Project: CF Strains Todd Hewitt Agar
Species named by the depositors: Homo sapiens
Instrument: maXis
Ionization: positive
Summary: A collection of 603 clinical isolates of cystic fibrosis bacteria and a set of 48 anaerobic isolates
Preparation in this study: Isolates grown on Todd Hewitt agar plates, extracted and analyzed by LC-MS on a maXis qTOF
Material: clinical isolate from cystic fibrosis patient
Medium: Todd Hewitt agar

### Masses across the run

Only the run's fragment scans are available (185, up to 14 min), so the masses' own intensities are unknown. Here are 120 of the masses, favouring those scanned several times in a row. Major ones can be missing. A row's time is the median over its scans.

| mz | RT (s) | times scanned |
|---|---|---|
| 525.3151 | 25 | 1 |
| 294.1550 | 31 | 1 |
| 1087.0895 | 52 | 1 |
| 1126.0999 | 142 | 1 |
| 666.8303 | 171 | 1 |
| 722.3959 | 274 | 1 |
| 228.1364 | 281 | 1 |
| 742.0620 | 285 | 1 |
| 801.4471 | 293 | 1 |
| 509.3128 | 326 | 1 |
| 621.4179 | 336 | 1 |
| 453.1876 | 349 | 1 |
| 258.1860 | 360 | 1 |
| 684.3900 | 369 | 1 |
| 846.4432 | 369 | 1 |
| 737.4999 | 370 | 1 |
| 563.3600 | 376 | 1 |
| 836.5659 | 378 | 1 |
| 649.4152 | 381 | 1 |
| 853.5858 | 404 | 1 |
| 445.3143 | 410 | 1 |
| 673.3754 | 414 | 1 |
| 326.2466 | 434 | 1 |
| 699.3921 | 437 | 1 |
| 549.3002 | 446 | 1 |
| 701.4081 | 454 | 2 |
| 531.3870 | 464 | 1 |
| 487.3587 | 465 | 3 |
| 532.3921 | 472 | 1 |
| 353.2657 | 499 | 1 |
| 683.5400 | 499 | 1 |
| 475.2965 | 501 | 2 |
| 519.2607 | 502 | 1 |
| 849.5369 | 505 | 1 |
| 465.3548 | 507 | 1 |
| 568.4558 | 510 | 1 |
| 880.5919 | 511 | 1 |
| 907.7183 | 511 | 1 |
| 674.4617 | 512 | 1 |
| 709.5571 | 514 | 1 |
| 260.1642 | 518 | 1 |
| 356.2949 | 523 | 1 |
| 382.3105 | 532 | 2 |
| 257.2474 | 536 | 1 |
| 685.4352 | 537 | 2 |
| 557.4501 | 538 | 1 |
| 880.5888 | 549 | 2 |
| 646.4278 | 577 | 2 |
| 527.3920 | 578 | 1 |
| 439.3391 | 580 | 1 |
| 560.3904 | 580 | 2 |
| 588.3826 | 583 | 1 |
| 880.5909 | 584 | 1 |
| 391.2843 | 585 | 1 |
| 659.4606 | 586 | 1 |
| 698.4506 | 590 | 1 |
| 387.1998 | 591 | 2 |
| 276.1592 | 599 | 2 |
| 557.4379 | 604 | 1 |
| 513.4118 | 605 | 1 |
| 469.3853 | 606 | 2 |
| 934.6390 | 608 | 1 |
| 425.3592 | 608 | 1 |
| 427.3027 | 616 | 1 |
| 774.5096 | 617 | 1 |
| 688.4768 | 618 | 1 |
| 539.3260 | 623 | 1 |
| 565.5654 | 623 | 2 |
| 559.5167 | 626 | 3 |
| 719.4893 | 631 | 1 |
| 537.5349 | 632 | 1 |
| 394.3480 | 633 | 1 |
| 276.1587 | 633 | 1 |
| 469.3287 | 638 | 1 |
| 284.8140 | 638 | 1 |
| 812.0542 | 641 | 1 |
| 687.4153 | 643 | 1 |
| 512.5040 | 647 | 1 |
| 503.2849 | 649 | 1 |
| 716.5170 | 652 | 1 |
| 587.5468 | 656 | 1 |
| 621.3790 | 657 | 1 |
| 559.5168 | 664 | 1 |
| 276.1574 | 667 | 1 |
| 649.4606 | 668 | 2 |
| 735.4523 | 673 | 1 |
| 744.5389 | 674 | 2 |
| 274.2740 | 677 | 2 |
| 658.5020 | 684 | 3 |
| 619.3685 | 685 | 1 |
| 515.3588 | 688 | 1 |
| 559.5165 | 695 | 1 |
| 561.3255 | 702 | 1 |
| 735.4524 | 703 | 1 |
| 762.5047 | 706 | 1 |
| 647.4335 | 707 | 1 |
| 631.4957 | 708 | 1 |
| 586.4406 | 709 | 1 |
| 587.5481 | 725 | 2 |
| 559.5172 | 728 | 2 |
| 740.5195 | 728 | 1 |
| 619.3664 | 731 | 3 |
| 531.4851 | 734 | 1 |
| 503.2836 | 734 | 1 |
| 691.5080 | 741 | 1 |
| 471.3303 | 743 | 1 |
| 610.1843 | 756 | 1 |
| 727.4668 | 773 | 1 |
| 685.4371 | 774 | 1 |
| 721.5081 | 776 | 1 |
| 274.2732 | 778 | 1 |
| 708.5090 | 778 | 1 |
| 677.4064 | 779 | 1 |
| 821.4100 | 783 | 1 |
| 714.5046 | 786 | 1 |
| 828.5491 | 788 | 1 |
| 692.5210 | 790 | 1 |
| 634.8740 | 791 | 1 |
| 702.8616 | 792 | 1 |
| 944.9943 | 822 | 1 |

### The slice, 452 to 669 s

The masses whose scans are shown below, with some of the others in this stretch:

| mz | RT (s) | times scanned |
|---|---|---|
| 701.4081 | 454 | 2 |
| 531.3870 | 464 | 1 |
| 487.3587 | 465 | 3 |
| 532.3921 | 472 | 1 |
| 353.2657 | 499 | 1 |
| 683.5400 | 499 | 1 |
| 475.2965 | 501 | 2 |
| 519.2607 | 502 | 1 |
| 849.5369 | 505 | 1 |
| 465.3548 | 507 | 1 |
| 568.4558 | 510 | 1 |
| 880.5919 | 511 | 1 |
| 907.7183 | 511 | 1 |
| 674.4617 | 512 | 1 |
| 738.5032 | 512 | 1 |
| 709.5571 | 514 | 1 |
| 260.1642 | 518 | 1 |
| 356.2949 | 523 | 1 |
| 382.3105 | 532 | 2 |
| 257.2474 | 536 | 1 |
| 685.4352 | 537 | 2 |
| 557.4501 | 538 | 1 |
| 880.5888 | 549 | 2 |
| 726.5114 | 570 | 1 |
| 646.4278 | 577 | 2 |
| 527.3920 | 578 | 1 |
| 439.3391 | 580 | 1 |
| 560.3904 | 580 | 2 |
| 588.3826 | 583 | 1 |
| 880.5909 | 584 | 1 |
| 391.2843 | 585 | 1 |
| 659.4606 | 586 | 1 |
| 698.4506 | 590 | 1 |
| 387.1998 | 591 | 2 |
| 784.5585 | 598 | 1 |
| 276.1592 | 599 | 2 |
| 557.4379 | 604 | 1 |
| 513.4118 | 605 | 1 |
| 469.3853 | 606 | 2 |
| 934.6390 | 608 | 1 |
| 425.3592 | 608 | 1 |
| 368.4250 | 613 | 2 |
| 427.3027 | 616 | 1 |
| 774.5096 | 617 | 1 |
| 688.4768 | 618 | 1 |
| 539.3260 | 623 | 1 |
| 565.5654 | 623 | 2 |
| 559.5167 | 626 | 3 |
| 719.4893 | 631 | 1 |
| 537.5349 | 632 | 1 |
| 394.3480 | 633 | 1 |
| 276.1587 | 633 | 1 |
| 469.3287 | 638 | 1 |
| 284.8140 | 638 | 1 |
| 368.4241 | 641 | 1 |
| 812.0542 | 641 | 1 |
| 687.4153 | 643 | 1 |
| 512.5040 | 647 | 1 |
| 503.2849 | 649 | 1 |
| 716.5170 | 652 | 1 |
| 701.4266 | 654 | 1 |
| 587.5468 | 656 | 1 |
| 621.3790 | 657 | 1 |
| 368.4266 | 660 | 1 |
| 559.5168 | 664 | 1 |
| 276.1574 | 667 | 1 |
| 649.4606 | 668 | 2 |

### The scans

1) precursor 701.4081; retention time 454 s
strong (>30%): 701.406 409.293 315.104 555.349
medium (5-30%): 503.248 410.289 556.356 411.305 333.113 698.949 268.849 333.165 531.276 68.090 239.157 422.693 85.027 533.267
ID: Precursor loses C6H10O4 to 555.349. [M+Na]+ of C34H62O13; a weak lead is CCCCCCCCCC(CC(=O)O)OC(=O)CC(CCCCCCC)OC1OC(C)C(O)C(O)C1OC1OC(C)C(O)C(O)C1O or something close to it. Class: Fatty Acyls.
Possible structures for C34H62O13 [M+Na]+ (probability):
  CCCCCCCCCC(CC(=O)O)OC(=O)CC(CCCCCCC)OC1OC(C)C(O)C(O)C1OC1OC(C)C(O)C(O)C1O 38%
  none of these 62%

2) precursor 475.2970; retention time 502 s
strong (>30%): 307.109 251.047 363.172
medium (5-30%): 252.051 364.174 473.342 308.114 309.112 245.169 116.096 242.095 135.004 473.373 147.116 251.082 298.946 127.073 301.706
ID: Best ion formula, uncertain: C28H44O4P+. This scan alone may not settle the call.
Possible structures for C28H43O4P [M+H]+ (probability):
  CC(C)(C)CC(C)(C)c1ccc(OP(=O)(O)Oc2ccc(C(C)(C)CC(C)(C)C)cc2)cc1 21%
  bis(4-tert-butylphenyl) 2-ethylhexyl phosphate, CCCCC(CC)COP(=O)(Oc1ccc(C(C)(C)C)cc1)Oc1ccc(C(C)(C)C)cc1 7%
  bis(2,4-ditert-butylphenyl) hydrogen phosphate, CC(C)(C)c1ccc(OP(=O)(O)Oc2ccc(C(C)(C)C)cc2C(C)(C)C)c(C(C)(C)C)c1 6%
  bis(4-octylphenyl) hydrogen phosphate, CCCCCCCCc1ccc(OP(=O)(O)Oc2ccc(CCCCCCCC)cc2)cc1 4%
  2-hexyldecyl diphenyl phosphate, CCCCCCCCC(CCCCCC)COP(=O)(Oc1ccccc1)Oc1ccccc1 3%
  none of these 59%

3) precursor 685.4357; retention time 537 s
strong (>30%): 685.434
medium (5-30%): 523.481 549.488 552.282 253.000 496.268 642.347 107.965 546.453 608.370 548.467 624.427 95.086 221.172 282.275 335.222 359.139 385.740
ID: Best ion formula, uncertain: C42H63NaO4P+. This ion alone may not settle the call.

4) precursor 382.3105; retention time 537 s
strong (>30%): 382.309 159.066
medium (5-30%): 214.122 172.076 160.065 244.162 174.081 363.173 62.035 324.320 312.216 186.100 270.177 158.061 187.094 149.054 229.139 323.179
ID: Best ion formula, uncertain: C26H40NO+.

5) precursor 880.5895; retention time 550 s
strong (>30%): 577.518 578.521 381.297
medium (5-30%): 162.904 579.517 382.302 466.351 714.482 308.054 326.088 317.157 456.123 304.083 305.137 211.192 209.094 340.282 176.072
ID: Best ion formula, uncertain: C45H87NO13P+.

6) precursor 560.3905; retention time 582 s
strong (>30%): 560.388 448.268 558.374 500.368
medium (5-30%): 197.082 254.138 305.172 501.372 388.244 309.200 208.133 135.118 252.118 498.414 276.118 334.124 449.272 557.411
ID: Precursor loses C2H4O2 to 500.368. C31H55NNaO6+; most likely C31H55NO6 as [M+Na]+. No structure assigned. This scan alone may not settle the call.

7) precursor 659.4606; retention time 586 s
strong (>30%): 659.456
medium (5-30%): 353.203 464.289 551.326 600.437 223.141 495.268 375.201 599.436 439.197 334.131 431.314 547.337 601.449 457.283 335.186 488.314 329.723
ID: Precursor loses C2H4O2 to 599.436. C36H64N2NaO7+; most likely C36H64N2O7 as [M+Na]+. No structure assigned. This scan alone may not settle the call.

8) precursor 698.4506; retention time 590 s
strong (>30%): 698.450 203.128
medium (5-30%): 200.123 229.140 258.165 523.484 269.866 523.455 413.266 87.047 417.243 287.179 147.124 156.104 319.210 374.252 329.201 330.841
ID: Low-mass fragments fit 147.124 C5H15N4O+.

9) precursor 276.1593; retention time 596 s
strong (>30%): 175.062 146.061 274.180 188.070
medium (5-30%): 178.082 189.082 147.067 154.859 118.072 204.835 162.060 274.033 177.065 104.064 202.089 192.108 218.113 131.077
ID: C16H22NO3+; most likely C16H21NO3 as [M+H]+. No structure assigned. Some main peaks are unassigned, so the spectrum may be mixed.

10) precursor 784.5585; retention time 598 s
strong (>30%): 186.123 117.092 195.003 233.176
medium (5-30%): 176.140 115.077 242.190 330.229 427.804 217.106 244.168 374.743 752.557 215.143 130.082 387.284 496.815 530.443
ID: Low-mass fragments fit 117.092 C6H13O2+.

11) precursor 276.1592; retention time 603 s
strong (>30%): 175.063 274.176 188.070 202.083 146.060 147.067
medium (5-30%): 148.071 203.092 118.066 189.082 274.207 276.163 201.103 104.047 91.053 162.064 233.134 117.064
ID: C16H22NO3+; most likely C16H21NO3 as [M+H]+. No structure assigned.

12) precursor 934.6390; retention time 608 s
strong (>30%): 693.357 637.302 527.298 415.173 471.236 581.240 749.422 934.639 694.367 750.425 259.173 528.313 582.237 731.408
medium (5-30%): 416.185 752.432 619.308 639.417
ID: Best ion formula, uncertain: C56H88NO10+. This ion alone may not settle the call.

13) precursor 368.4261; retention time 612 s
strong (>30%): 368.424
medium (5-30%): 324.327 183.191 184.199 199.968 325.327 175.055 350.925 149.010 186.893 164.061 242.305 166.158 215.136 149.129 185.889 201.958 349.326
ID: Best ion formula, uncertain: C25H54N+. This scan alone may not settle the call.

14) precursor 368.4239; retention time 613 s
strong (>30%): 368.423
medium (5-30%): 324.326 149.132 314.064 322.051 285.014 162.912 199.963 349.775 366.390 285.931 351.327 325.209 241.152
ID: Best ion formula, uncertain: C25H54N+. This scan alone may not settle the call.

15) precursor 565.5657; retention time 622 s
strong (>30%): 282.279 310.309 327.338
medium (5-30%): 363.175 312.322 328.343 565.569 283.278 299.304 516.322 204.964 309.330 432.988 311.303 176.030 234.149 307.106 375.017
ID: Best ion formula, uncertain: C36H73N2O2+. Some main peaks are unassigned, so the spectrum may be mixed.

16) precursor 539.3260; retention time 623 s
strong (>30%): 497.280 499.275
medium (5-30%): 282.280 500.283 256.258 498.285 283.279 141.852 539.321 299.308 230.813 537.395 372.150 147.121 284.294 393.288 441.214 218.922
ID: Precursor loses C3H6 to 497.280. Ion formula C31H49NaO4P+; adduct and structure open. This ion alone may not settle the call.

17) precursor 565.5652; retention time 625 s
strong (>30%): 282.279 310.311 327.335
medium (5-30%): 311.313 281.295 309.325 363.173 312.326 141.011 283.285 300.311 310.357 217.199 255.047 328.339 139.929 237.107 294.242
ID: Best ion formula, uncertain: C36H73N2O2+.
Possible structures for C36H72N2O2 [M+H]+ (probability):
  N-[2-(hexadecanoylamino)ethyl]octadecanamide, CCCCCCCCCCCCCCCCCC(=O)NCCNC(=O)CCCCCCCCCCCCCCC 20%
  N-[4-(hexadecanoylamino)butyl]hexadecanamide, CCCCCCCCCCCCCCCC(=O)NCCCCNC(=O)CCCCCCCCCCCCCCC 10%
  none of these 70%

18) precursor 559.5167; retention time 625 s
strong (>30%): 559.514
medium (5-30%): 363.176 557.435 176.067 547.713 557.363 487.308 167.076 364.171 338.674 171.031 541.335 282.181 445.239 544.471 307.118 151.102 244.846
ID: Best ion formula, uncertain: C34H68N2NaO2+. This ion alone may not settle the call.

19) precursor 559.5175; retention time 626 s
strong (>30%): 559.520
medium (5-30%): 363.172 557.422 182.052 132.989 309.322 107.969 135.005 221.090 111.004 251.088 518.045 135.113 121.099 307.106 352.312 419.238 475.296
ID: Best ion formula, uncertain: C34H68N2NaO2+. This ion alone may not settle the call.

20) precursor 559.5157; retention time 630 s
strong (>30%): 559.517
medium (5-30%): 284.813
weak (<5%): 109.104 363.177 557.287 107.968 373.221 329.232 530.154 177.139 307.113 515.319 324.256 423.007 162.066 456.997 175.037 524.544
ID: Best ion formula, uncertain: C34H68N2NaO2+. This ion alone may not settle the call.

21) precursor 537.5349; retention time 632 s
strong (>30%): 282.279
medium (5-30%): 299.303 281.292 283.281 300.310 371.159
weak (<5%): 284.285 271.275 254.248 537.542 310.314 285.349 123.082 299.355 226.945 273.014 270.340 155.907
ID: C34H69N2O2+; most likely C34H68N2O2 as [M+H]+. No structure assigned. This scan alone may not settle the call.
Possible structures for C34H68N2O2 [M+H]+ (probability):
  N-[2-(hexadecanoylamino)ethyl]hexadecanamide, CCCCCCCCCCCCCCCC(=O)NCCNC(=O)CCCCCCCCCCCCCCC 27%
  2-hexyl-N-[2-(2-hexyldecanoylamino)ethyl]decanamide, CCCCCCCCC(CCCCCC)C(=O)NCCNC(=O)C(CCCCCC)CCCCCCCC 3%
  none of these 70%

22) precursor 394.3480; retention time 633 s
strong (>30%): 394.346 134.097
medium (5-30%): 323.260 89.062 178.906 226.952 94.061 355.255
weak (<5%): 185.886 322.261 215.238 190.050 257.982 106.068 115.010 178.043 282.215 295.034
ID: Tentatively DODPA, CC(C)(C)CC(C)(C)c1ccc(Nc2ccc(C(C)(C)CC(C)(C)C)cc2)cc1 (C28H43N, [M+H]+).
Possible structures for C28H43N [M+H]+ (probability):
  DODPA, CC(C)(C)CC(C)(C)c1ccc(Nc2ccc(C(C)(C)CC(C)(C)C)cc2)cc1 70%
  none of these 30%

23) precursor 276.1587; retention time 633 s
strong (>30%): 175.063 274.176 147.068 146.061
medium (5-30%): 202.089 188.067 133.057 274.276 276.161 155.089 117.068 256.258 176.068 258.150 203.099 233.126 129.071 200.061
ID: C16H22NO3+; most likely C16H21NO3 as [M+H]+. No structure assigned. Some main peaks are unassigned, so the spectrum may be mixed.

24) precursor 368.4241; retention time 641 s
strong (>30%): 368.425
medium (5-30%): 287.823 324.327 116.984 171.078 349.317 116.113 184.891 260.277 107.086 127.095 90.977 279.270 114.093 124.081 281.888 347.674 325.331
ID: Ion formula C25H54N+; adduct and structure open. This scan alone may not settle the call.

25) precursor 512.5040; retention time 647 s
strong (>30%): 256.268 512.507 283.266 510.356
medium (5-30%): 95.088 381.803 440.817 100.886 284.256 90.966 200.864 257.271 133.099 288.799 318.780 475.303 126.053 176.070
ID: Best ion formula, uncertain: C32H66NO3+. Some main peaks are unassigned, so the spectrum may be mixed.

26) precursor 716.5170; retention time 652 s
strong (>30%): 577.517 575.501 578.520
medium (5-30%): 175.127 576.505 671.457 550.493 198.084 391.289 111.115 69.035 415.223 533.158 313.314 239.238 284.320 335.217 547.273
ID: Precursor loses C2H7N to 671.457. Best ion formula, uncertain: C39H75NO8P+. This scan alone may not settle the call.

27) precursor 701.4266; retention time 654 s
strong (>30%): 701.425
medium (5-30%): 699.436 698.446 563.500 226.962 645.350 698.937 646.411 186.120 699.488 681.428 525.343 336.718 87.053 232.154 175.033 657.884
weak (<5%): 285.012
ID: Best ion formula, uncertain: C40H61O10+. This scan alone may not settle the call.

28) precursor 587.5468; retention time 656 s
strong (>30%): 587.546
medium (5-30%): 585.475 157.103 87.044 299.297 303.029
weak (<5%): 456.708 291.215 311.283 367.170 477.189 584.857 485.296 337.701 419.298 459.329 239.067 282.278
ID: Best ion formula, uncertain: C36H72N2NaO2+. This ion alone may not settle the call.

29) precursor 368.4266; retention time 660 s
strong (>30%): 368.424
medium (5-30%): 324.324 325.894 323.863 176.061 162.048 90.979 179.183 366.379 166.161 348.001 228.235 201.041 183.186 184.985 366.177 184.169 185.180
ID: Best ion formula, uncertain: C25H54N+. This scan alone may not settle the call. Some main peaks are unassigned, so the spectrum may be mixed.

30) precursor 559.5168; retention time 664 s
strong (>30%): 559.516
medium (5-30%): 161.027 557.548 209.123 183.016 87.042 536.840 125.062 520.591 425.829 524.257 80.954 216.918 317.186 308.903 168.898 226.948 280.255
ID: Best ion formula, uncertain: C34H68N2NaO2+. This ion alone may not settle the call.

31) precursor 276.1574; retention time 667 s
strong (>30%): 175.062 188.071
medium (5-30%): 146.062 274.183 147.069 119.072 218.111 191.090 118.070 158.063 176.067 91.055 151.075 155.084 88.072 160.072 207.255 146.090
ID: C16H22NO3+; most likely C16H21NO3 as [M+H]+. No structure assigned. This scan alone may not settle the call.
Possible structures for C16H21NO3 [M+H]+ (probability):
  CCCC(O)CCCc1nc2ccccc2c(O)c1O (in silico) 7%
  3-hydroxy-2-(7-hydroxyheptyl)-1H-quinolin-4-one, OCCCCCCCc1nc2ccccc2c(O)c1O (in silico) 6%
  none of these 87%

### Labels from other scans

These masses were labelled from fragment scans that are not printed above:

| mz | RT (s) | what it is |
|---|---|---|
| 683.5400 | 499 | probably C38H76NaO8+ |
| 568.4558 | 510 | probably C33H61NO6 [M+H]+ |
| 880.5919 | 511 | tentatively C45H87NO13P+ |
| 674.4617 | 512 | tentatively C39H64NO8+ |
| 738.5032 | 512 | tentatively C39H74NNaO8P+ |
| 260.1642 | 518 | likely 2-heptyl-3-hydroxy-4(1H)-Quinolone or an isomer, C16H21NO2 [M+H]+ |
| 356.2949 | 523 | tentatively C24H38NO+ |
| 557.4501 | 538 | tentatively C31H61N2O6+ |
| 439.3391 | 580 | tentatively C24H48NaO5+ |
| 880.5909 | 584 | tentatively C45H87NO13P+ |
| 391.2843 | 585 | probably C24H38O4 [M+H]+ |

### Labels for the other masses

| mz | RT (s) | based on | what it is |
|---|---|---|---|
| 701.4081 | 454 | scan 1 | tentatively CCCCCCCCCC(CC(=O)O)OC(=O)CC(CCCCCCC)OC1OC(C)C(O)C(O)C1OC1OC(C)C(O)C(O)C1O or an isomer, C34H62O13 [M+Na]+ |
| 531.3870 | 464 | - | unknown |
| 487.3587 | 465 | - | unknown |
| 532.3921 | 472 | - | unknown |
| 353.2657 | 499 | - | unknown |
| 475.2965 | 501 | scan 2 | tentatively C28H44O4P+ |
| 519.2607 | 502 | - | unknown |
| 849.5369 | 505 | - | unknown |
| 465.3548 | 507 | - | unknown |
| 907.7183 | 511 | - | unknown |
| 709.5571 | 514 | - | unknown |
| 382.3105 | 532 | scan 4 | tentatively C26H40NO+ |
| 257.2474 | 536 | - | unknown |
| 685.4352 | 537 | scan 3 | tentatively C42H63NaO4P+ |
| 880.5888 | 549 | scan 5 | tentatively C45H87NO13P+ |
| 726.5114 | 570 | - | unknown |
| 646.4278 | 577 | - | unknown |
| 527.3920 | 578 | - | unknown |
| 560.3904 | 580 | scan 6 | probably C31H55NO6 [M+Na]+ |
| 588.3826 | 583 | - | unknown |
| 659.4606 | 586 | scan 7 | probably C36H64N2O7 [M+Na]+ |
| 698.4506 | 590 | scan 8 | unknown |
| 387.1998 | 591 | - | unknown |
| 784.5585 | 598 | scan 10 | unknown |
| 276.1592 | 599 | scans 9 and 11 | probably C16H21NO3 [M+H]+ (the spectrum may be mixed) |
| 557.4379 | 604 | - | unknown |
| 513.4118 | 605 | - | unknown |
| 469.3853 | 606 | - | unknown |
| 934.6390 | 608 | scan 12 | tentatively C56H88NO10+ |
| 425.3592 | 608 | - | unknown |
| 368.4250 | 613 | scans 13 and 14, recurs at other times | tentatively C25H54N+ (perhaps background, or a peak's tail) |
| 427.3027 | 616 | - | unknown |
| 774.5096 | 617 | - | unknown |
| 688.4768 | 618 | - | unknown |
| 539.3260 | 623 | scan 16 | probably C31H49NaO4P+ |
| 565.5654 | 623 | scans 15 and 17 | tentatively C36H73N2O2+ (the spectrum may be mixed) |
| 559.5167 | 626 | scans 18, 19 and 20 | tentatively C34H68N2NaO2+ |
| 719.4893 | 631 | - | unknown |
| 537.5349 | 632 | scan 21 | probably C34H68N2O2 [M+H]+ |
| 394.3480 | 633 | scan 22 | tentatively DODPA, C28H43N [M+H]+, usually a lab contaminant |
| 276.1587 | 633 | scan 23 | probably C16H21NO3 [M+H]+ (the spectrum may be mixed) |
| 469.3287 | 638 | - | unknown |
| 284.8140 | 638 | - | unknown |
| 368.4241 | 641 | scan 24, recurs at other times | probably C25H54N+ (perhaps background, or a peak's tail) |
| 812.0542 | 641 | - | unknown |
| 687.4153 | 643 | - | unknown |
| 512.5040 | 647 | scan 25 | tentatively C32H66NO3+ (the spectrum may be mixed) |
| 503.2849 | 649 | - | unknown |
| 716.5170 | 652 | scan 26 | tentatively C39H75NO8P+ |
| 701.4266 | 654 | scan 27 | tentatively C40H61O10+ |
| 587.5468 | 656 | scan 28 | tentatively C36H72N2NaO2+ |
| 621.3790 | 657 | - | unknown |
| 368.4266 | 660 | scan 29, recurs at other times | tentatively C25H54N+ (the spectrum may be mixed) (perhaps background, or a peak's tail) |
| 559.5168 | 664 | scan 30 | tentatively C34H68N2NaO2+ |
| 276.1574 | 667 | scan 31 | probably C16H21NO3 [M+H]+ |
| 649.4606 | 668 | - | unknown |